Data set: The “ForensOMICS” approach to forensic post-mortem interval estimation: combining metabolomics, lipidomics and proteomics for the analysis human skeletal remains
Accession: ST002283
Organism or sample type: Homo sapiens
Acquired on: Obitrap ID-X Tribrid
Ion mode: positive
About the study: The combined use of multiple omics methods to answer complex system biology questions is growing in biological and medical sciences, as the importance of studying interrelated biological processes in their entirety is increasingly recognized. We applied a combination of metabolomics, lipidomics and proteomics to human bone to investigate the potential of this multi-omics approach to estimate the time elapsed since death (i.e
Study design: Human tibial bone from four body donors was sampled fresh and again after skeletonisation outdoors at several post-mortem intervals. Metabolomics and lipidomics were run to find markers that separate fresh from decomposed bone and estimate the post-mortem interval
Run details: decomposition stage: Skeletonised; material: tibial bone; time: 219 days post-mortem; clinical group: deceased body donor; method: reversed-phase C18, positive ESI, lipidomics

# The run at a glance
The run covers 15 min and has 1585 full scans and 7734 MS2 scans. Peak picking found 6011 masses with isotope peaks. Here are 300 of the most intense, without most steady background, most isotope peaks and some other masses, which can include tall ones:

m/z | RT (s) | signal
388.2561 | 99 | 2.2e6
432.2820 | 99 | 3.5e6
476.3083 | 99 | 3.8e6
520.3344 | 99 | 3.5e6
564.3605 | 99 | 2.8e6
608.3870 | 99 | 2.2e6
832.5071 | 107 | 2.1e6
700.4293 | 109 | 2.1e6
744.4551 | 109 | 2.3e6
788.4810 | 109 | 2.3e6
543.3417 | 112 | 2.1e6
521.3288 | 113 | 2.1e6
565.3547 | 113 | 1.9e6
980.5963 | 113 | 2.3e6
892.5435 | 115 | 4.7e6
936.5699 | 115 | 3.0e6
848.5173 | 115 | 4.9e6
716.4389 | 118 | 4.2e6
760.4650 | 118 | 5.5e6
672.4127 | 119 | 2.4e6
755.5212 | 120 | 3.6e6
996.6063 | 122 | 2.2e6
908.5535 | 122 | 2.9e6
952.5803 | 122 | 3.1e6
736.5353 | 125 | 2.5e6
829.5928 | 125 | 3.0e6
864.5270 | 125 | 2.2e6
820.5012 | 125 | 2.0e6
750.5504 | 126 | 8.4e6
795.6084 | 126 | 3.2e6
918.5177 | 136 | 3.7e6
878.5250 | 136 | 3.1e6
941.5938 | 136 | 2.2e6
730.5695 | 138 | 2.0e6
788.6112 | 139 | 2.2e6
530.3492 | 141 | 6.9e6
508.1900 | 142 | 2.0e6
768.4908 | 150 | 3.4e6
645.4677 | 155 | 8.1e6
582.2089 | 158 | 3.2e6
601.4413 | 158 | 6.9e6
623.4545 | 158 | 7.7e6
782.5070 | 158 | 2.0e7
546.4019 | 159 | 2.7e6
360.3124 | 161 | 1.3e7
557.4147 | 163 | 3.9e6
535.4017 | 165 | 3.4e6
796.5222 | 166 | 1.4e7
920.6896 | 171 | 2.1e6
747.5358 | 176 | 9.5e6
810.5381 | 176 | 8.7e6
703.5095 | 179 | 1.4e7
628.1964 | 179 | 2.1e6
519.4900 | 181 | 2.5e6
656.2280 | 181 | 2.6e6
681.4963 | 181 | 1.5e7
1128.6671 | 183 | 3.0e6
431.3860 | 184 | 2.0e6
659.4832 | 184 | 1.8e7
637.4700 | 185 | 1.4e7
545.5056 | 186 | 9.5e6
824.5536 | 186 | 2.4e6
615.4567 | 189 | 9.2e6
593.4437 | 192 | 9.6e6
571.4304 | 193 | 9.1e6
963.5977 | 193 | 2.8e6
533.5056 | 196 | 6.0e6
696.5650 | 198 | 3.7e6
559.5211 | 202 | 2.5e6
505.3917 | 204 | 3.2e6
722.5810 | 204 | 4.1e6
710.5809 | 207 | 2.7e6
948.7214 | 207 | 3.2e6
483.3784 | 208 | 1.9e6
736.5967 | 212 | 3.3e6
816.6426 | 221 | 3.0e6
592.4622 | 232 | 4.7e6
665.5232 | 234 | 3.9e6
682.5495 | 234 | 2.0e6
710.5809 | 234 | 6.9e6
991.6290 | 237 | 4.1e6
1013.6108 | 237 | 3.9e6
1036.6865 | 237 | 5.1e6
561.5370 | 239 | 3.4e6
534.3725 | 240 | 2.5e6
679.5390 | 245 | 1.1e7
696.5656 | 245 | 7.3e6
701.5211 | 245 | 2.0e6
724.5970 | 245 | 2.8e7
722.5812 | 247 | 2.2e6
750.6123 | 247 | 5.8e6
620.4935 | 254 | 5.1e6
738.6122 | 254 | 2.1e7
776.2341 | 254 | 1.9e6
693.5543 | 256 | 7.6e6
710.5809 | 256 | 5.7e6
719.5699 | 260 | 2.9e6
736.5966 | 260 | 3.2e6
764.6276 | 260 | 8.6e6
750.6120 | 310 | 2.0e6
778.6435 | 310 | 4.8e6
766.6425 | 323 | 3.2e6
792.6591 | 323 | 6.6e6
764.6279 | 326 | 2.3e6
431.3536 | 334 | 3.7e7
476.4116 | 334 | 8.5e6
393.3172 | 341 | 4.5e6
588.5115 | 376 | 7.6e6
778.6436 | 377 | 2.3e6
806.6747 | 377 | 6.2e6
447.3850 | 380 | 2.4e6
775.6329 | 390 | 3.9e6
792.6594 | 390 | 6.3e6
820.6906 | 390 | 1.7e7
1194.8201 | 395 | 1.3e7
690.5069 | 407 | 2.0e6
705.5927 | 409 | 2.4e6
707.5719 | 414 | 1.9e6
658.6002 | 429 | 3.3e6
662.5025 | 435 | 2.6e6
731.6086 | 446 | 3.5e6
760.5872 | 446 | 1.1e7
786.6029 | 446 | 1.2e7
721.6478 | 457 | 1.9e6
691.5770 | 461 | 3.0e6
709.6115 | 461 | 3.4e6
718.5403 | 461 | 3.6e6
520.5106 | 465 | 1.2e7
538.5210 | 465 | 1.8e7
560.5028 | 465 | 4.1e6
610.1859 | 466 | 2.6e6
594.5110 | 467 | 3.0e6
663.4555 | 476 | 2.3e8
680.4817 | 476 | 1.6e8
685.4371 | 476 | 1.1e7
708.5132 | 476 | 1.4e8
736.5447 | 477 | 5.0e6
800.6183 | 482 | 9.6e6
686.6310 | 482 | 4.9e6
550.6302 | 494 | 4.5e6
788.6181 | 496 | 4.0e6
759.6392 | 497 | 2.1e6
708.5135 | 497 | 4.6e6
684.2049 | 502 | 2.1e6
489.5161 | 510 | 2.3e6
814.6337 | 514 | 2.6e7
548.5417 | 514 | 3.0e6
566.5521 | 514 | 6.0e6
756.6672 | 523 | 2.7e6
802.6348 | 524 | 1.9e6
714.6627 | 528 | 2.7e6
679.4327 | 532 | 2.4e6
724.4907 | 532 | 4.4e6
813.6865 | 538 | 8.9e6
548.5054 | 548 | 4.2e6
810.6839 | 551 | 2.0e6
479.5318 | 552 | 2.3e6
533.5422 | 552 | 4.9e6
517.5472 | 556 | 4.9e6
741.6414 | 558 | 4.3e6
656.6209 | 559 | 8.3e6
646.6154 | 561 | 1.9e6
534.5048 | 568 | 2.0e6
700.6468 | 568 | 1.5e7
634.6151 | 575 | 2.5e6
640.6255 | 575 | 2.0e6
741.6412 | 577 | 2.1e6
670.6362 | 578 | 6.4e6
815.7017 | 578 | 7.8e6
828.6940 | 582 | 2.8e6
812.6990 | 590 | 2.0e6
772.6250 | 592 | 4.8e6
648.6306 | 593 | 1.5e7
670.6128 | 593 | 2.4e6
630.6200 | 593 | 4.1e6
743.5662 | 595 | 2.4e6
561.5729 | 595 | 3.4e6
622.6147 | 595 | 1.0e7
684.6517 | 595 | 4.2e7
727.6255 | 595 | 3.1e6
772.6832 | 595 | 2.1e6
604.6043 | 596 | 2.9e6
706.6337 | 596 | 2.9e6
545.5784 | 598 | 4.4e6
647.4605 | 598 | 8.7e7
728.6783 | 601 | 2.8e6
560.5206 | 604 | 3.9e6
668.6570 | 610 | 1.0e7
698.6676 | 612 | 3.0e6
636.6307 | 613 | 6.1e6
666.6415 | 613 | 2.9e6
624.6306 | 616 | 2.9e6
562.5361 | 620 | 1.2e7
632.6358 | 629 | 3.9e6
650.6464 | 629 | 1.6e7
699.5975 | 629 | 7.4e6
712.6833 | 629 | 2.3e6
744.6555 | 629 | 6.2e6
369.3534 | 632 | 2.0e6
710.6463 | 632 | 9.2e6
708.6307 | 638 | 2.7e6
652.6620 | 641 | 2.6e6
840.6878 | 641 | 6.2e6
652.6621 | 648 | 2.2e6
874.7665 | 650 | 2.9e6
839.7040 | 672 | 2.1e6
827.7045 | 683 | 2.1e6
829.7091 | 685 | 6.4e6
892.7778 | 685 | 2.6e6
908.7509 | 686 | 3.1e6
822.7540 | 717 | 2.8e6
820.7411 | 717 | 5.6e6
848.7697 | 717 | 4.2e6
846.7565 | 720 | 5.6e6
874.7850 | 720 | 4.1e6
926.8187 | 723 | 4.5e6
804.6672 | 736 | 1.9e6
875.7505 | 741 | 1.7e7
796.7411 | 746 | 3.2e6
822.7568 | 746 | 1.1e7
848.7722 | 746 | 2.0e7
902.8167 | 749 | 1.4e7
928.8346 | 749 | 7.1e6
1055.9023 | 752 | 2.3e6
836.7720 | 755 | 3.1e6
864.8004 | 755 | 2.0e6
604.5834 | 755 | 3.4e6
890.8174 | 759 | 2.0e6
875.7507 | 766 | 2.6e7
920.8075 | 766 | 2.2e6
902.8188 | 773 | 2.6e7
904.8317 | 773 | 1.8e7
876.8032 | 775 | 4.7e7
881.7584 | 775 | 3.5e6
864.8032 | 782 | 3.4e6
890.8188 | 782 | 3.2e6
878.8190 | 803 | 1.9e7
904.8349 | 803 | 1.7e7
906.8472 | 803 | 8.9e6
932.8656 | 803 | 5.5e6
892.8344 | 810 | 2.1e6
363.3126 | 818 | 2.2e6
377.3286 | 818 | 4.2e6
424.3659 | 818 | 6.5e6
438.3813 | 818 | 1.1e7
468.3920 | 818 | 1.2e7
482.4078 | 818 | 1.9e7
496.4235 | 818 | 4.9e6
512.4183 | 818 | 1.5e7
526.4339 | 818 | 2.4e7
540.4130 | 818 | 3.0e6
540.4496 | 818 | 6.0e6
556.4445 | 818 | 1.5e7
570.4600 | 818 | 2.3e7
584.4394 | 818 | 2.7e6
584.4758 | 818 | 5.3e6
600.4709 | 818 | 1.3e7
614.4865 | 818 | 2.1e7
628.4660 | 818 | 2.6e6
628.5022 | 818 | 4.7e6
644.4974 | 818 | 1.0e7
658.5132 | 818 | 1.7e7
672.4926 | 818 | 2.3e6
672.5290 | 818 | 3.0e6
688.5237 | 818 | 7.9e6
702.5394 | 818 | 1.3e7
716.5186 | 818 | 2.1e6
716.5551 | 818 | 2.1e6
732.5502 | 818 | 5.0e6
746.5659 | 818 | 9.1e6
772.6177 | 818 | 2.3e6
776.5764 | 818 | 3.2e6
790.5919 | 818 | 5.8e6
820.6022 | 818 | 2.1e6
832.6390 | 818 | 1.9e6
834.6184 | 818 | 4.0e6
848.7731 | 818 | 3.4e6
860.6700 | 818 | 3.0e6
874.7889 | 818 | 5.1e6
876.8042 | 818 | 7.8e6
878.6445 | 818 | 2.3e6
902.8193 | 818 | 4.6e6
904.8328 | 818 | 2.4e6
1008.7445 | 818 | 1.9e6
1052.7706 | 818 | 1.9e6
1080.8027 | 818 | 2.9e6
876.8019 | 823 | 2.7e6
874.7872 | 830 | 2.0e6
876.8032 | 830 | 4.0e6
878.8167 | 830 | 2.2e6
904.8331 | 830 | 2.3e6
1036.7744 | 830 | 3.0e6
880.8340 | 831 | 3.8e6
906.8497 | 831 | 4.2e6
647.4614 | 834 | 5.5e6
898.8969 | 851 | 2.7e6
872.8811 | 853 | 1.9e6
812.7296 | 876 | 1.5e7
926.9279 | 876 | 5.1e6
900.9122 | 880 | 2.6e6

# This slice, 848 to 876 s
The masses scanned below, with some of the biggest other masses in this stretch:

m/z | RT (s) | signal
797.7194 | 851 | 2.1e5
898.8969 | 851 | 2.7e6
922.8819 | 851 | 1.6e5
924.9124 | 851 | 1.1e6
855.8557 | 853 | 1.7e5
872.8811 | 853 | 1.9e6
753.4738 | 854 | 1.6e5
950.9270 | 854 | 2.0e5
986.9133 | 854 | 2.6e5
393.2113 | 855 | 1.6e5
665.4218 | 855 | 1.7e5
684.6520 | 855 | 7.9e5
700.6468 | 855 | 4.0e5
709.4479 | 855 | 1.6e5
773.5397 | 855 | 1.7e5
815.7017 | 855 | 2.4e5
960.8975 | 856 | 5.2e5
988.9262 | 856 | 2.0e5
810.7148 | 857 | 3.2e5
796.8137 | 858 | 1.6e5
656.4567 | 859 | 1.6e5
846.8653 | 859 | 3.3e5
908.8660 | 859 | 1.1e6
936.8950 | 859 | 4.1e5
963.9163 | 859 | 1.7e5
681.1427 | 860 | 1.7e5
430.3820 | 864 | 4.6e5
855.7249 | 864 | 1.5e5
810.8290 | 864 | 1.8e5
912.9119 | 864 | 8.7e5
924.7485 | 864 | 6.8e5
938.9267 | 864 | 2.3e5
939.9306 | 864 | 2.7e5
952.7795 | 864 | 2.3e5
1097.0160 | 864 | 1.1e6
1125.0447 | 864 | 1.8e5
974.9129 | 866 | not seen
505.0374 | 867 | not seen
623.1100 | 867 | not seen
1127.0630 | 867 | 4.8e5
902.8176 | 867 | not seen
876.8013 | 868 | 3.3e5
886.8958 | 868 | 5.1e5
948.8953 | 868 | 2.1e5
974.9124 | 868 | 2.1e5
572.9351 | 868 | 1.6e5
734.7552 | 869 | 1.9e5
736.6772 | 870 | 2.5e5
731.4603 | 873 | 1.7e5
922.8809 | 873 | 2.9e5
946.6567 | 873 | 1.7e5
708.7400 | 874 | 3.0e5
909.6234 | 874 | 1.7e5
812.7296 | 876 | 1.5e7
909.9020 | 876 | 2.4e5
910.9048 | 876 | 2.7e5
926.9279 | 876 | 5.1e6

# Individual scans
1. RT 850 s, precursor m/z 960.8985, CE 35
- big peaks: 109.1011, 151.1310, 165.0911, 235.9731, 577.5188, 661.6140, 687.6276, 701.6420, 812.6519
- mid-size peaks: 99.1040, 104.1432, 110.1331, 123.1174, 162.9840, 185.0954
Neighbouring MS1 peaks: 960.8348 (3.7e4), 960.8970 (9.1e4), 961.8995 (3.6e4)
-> Lipid: TG 58:2 (C61H114O6, [M+NH4]+). Sum composition; the individual chains are not resolved.
Peak formulas, by exact mass: 687.6276 = C45H83O4+ | 661.6140 = C43H81O4+ | 577.5188 = C37H69O4+ | 185.0954 = C13H13O+ | 165.0911 = C10H13O2+ | 123.1174 = C9H15+ | 109.1011 = C8H13+

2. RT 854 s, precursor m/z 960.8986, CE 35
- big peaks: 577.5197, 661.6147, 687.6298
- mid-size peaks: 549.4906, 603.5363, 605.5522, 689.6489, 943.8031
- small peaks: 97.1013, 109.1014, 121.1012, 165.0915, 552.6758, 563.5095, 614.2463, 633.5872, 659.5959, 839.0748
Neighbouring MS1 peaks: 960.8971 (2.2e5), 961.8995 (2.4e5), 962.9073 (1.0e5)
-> triacylglycerol; TG 58:2; C61H114O6; [M+NH4]+.
Peak formulas, by exact mass: 687.6298 = C45H83O4+ | 661.6147 = C43H81O4+ | 659.5959 = C43H79O4+ | 605.5522 = C39H73O4+ | 603.5363 = C39H71O4+ | 577.5197 = C37H69O4+ | 165.0915 = C10H13O2+ | 121.1012 = C9H13+ | 109.1014 = C8H13+ | 97.1013 = C7H13+

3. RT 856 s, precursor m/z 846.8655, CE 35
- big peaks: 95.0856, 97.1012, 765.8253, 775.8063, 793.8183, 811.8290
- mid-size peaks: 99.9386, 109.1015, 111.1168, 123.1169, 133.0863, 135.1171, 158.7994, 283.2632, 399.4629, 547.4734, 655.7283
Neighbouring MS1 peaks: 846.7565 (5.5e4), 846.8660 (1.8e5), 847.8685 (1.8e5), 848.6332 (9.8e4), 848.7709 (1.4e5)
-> Likely formula C56H108O3 ([M+NH4]+, ion C56H112NO3+). Estimated probability 0.84.
Peak formulas, by exact mass: 811.8290 = C56H107O2+ (loss of H2O + NH3) | 793.8183 = C56H105O+ (loss of 2 H2O + NH3) | 775.8063 = C56H103+ | 283.2632 = C18H35O2+ | 135.1171 = C10H15+ | 123.1169 = C9H15+ | 111.1168 = C8H15+ | 109.1015 = C8H13+ | 97.1012 = C7H13+ | 95.0856 = C7H11+

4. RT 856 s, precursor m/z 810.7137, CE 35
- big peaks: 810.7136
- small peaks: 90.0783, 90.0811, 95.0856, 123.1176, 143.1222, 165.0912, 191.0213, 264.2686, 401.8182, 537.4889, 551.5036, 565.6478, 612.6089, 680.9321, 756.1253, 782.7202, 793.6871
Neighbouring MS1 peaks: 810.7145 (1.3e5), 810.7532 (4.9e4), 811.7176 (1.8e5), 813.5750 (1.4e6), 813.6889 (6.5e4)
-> Precursor loses NH3 to 793.6871. Low-mass fragments fit 95.0856 C7H11+.

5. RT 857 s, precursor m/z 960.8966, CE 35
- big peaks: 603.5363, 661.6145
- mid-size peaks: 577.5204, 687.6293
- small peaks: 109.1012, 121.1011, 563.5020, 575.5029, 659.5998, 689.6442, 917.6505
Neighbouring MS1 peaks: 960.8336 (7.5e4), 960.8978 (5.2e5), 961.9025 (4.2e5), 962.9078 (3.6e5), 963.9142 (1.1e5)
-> Level 3: TG 58:2 | C61H114O6 | [M+NH4]+.
Peak formulas, by exact mass: 689.6442 = C45H85O4+ | 687.6293 = C45H83O4+ | 661.6145 = C43H81O4+ | 659.5998 = C43H79O4+ | 603.5363 = C39H71O4+ | 577.5204 = C37H69O4+ | 575.5029 = C37H67O4+ | 121.1011 = C9H13+ | 109.1012 = C8H13+

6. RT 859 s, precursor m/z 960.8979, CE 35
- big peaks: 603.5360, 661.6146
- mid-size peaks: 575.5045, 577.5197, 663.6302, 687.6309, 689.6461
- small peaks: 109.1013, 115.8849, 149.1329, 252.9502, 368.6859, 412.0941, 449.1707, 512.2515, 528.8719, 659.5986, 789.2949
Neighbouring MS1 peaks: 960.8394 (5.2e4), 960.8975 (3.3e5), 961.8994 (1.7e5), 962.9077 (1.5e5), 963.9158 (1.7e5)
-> Level 3: TG 58:2 | C61H114O6 | [M+NH4]+. Only the total of carbons and double bonds is known.
Peak formulas, by exact mass: 689.6461 = C45H85O4+ | 687.6309 = C45H83O4+ | 663.6302 = C43H83O4+ | 661.6146 = C43H81O4+ | 659.5986 = C43H79O4+ | 603.5360 = C39H71O4+ | 577.5197 = C37H69O4+ | 575.5045 = C37H67O4+ | 149.1329 = C11H17+ | 109.1013 = C8H13+

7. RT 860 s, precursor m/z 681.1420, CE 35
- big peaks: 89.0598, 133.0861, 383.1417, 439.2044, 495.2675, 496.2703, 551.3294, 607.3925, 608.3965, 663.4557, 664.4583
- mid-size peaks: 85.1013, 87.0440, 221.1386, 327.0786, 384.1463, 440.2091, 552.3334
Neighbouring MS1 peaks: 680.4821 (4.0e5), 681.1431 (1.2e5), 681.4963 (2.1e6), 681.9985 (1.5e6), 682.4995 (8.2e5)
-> Low-mass fragments fit 89.0598 C4H9O2+, 87.0440 C4H7O2+, 85.1013 C6H13+. Commonly read as 89.0598 (polyethylene glycol unit), though other structures fit. The spectrum may be mixed.

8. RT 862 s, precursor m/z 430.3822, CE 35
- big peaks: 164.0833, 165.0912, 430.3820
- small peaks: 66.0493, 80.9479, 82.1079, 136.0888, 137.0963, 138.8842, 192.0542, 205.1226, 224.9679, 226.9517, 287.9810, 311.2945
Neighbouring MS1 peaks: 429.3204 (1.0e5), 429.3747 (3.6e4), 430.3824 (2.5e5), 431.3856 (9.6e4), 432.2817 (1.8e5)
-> Formula candidates: C25H53NO2P+ 0.19. Low-mass fragments fit 137.0963 C9H13O+.

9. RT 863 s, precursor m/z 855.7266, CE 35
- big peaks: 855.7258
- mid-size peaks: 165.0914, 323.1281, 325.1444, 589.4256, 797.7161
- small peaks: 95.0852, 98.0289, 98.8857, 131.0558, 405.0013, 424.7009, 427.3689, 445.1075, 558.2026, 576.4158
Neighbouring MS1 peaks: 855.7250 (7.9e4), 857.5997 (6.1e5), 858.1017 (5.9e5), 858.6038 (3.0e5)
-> Low-mass fragments fit 165.0914 C10H13O2+, 95.0852 C7H11+.

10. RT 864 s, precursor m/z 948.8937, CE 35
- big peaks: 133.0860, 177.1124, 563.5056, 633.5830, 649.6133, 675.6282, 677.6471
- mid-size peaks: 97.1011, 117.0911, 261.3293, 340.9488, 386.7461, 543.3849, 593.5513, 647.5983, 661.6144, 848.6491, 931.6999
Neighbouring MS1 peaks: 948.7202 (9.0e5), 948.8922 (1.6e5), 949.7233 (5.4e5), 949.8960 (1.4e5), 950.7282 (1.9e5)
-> Best ion formula, uncertain: C60H118NO6+. The spectrum may be mixed.
Peak formulas, by exact mass: 677.6471 = C44H85O4+ | 675.6282 = C44H83O4+ | 661.6144 = C43H81O4+ | 649.6133 = C42H81O4+ | 647.5983 = C42H79O4+ | 633.5830 = C41H77O4+ | 593.5513 = C38H73O4+ | 563.5056 = C36H67O4+ | 117.0911 = C6H13O2+ | 97.1011 = C7H13+

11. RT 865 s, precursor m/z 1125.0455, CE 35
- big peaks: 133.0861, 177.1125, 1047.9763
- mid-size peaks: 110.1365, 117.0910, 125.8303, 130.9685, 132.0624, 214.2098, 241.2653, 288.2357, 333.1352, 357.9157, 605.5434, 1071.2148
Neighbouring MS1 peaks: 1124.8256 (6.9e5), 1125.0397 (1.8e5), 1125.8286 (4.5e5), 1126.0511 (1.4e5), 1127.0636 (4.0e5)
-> Low-mass fragments fit 117.0910 C6H13O2+. The spectrum may be mixed.

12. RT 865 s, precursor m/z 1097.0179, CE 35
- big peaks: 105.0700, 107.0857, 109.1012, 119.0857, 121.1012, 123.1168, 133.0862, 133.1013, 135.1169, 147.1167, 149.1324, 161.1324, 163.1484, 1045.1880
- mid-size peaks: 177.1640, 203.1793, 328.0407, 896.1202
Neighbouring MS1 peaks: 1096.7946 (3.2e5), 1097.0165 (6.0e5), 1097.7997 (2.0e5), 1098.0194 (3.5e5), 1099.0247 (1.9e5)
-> Low-mass fragments fit 163.1484 C12H19+, 161.1324 C12H17+, 149.1324 C11H17+, 147.1167 C11H15+, 135.1169 C10H15+, 123.1168 C9H15+, 121.1012 C9H13+, 119.0857 C9H11+, 109.1012 C8H13+, 107.0857 C8H11+, 105.0700 C8H9+.

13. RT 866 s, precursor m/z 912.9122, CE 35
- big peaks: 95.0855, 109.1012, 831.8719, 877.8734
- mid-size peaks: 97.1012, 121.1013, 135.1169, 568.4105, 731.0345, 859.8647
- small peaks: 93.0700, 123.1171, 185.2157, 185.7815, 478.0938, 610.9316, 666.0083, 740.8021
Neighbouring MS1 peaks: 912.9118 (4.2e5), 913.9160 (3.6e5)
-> Best ion formula, uncertain: C61H118NO3+. Estimated probability 0.63.
Peak formulas, by exact mass: 877.8734 = C61H113O2+ (loss of H2O + NH3) | 859.8647 = C61H111O+ (loss of 2 H2O + NH3) | 831.8719 = C60H111+ | 740.8021 = C52H102N+ | 135.1169 = C10H15+ | 123.1171 = C9H15+ | 121.1013 = C9H13+ | 109.1012 = C8H13+ | 97.1012 = C7H13+ | 95.0855 = C7H11+ | 93.0700 = C7H9+

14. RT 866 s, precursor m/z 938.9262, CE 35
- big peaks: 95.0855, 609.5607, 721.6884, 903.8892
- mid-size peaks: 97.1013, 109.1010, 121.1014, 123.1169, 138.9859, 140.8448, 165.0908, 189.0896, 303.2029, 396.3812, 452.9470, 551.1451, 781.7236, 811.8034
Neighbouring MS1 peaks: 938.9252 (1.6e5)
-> Precursor loses H2O + NH3 to 903.8892. Low-mass fragments fit 123.1169 C9H15+, 121.1014 C9H13+, 109.1010 C8H13+, 97.1013 C7H13+, 95.0855 C7H11+.

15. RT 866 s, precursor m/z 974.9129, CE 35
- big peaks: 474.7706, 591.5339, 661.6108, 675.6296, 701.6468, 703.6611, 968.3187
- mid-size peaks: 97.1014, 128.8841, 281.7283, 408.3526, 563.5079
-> triacylglycerol; TG 59:2; C62H116O6; [M+NH4]+.
Peak formulas, by exact mass: 703.6611 = C46H87O4+ | 701.6468 = C46H85O4+ | 675.6296 = C44H83O4+ | 591.5339 = C38H71O4+ | 97.1014 = C7H13+

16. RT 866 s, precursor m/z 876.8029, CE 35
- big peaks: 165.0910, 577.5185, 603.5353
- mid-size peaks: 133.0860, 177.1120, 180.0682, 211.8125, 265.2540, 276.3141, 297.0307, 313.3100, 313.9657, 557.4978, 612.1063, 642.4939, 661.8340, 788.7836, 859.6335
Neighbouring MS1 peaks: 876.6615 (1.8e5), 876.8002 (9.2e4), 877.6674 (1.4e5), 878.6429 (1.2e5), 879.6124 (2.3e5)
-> Composition C55H106NO6+; not identified further. Estimated probability 1.00. Likely class: Glycerolipids.
Peak formulas, by exact mass: 788.7836 = C52H102NO3+ (loss of C3H4O3) | 603.5353 = C39H71O4+ | 577.5185 = C37H69O4+ | 313.3100 = C20H41O2+ | 165.0910 = C10H13O2+

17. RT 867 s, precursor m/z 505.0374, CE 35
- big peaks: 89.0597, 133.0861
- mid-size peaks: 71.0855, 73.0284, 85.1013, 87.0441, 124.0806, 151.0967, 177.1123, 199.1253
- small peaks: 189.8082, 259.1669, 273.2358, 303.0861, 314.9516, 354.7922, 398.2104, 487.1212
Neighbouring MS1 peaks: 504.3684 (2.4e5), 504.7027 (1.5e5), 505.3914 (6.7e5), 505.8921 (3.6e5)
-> Low-mass fragments fit 151.0967 C6H15O4+, 89.0597 C4H9O2+, 87.0441 C4H7O2+, 85.1013 C6H13+, 73.0284 C3H5O2+, 71.0855 C5H11+. Commonly read as 89.0597 (polyethylene glycol unit), though other structures fit.

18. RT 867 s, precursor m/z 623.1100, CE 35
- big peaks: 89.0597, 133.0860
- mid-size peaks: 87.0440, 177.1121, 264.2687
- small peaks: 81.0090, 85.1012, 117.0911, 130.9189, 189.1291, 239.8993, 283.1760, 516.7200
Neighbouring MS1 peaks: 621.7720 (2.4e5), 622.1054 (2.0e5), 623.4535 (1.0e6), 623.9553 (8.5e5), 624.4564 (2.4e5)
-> Low-mass fragments fit 117.0911 C6H13O2+, 89.0597 C4H9O2+, 87.0440 C4H7O2+, 85.1012 C6H13+. Commonly read as 89.0597 (polyethylene glycol unit), though other structures fit.

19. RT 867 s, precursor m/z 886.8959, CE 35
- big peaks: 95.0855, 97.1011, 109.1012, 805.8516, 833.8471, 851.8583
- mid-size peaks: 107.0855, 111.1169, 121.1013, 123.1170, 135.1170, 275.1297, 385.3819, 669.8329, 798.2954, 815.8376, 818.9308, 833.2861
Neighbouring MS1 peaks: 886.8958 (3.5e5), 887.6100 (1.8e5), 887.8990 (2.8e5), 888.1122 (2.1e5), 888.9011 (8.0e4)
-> Precursor loses H2O + NH3 to 851.8583. Low-mass fragments fit 135.1170 C10H15+, 123.1170 C9H15+, 121.1013 C9H13+, 111.1169 C8H15+, 109.1012 C8H13+, 107.0855 C8H11+, 97.1011 C7H13+, 95.0855 C7H11+.

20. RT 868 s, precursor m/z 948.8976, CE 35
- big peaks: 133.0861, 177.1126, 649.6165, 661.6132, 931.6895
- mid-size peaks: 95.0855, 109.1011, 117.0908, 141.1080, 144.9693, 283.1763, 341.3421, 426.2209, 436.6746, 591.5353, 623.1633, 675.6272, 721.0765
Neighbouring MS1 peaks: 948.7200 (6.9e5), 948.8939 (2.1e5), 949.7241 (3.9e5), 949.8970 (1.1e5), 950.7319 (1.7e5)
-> Best ion formula, uncertain: C60H118NO6+.
Peak formulas, by exact mass: 675.6272 = C44H83O4+ | 661.6132 = C43H81O4+ | 591.5353 = C38H71O4+ | 341.3421 = C22H45O2+ | 117.0908 = C6H13O2+ | 109.1011 = C8H13+ | 95.0855 = C7H11+

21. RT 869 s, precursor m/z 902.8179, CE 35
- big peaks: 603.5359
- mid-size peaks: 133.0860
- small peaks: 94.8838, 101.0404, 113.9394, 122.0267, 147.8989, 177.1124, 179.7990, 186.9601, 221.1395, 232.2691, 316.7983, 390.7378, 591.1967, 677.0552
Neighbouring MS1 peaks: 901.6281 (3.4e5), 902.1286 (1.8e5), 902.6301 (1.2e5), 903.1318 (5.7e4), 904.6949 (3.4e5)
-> triacylglycerol; TG 54:3; C57H104O6; [M+NH4]+.
Peak formulas, by exact mass: 603.5359 = C39H71O4+

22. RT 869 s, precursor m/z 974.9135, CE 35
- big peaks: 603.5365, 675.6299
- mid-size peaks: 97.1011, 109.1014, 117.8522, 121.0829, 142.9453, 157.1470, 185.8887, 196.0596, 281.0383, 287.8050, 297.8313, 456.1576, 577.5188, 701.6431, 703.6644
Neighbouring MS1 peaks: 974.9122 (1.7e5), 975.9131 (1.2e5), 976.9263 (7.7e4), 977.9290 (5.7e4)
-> [M+NH4]+ of TG 59:2, C62H116O6 (rule-based lipid annotation). Sum composition; the individual chains are not resolved.
Peak formulas, by exact mass: 701.6431 = C46H85O4+ | 675.6299 = C44H83O4+ | 603.5365 = C39H71O4+ | 577.5188 = C37H69O4+ | 109.1014 = C8H13+ | 97.1011 = C7H13+

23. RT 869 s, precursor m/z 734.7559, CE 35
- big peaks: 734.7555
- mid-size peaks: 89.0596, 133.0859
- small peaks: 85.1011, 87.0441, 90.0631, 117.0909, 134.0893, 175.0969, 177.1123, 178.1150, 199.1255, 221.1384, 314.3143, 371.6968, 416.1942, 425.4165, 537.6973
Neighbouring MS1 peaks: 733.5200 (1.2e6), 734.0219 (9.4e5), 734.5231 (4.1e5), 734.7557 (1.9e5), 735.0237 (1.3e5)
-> Low-mass fragments fit 117.0909 C6H13O2+, 89.0596 C4H9O2+, 87.0441 C4H7O2+, 85.1011 C6H13+. Commonly read as 89.0596 (polyethylene glycol unit), though other structures fit. The spectrum may be mixed.

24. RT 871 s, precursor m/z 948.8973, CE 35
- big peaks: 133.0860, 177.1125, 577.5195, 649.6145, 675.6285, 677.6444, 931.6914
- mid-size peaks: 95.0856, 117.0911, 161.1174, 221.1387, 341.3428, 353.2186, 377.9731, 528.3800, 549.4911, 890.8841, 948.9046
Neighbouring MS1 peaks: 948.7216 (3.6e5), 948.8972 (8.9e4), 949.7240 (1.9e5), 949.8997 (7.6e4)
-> Likely formula C60H114O6 ([M+NH4]+, ion C60H118NO6+). Estimated probability 0.94. Likely class: Glycerolipids.
Peak formulas, by exact mass: 948.9046 = C60H118NO6+ precursor | 677.6444 = C44H85O4+ | 675.6285 = C44H83O4+ | 649.6145 = C42H81O4+ | 577.5195 = C37H69O4+ | 341.3428 = C22H45O2+ | 161.1174 = C8H17O3+ | 117.0911 = C6H13O2+ | 95.0856 = C7H11+

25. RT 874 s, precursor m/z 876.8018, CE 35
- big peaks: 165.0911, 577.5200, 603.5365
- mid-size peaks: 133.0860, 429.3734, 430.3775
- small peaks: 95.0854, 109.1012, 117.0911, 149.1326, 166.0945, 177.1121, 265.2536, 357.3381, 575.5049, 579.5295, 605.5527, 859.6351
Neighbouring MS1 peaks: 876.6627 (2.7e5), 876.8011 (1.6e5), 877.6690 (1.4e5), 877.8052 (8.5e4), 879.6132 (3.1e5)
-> Likely formula C55H102O6 ([M+NH4]+, ion C55H106NO6+). Estimated probability 0.97. Likely class: Glycerolipids.
Peak formulas, by exact mass: 605.5527 = C39H73O4+ | 603.5365 = C39H71O4+ | 577.5200 = C37H69O4+ | 575.5049 = C37H67O4+ | 429.3734 = C29H49O2+ | 265.2536 = C18H33O+ | 165.0911 = C10H13O2+ | 149.1326 = C11H17+ | 117.0911 = C6H13O2+ | 109.1012 = C8H13+ | 95.0854 = C7H11+

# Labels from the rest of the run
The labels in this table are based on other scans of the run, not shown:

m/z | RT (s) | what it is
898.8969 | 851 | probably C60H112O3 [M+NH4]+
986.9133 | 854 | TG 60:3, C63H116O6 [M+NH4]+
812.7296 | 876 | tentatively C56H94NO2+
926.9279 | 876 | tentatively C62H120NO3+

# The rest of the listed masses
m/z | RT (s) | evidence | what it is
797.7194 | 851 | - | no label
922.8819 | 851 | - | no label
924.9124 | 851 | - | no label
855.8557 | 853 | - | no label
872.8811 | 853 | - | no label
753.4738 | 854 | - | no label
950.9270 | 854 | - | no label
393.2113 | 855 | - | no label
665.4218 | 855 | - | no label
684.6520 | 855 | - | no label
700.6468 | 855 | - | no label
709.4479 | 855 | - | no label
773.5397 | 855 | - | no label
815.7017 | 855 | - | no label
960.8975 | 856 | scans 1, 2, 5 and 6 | TG 58:2, C61H114O6 [M+NH4]+
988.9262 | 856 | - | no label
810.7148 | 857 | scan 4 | no label
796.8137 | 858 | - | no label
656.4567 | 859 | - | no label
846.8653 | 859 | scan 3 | probably C56H108O3 [M+NH4]+
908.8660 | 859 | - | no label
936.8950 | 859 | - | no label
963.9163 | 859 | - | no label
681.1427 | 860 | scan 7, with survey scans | probably an isotope peak of 680.8084
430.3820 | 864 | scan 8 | no label
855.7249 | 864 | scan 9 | no label
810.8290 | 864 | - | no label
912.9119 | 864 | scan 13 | tentatively C61H118NO3+
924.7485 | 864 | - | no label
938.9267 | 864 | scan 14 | no label
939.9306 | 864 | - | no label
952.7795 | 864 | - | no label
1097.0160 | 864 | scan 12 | no label
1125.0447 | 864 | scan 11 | no label
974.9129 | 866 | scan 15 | TG 59:2, C62H116O6 [M+NH4]+ (not in the survey scan, so doubtful)
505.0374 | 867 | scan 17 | no label
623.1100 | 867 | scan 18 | no label
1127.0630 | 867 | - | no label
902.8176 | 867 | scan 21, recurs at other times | TG 54:3, C57H104O6 [M+NH4]+ (not in the survey scan, so doubtful) (perhaps background, or a peak's tail)
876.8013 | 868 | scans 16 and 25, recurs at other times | probably C55H102O6 [M+NH4]+ (perhaps background, or a peak's tail)
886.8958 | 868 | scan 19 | no label
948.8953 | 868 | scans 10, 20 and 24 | probably C60H114O6 [M+NH4]+
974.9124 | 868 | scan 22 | TG 59:2, C62H116O6 [M+NH4]+
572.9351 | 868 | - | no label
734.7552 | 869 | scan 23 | no label
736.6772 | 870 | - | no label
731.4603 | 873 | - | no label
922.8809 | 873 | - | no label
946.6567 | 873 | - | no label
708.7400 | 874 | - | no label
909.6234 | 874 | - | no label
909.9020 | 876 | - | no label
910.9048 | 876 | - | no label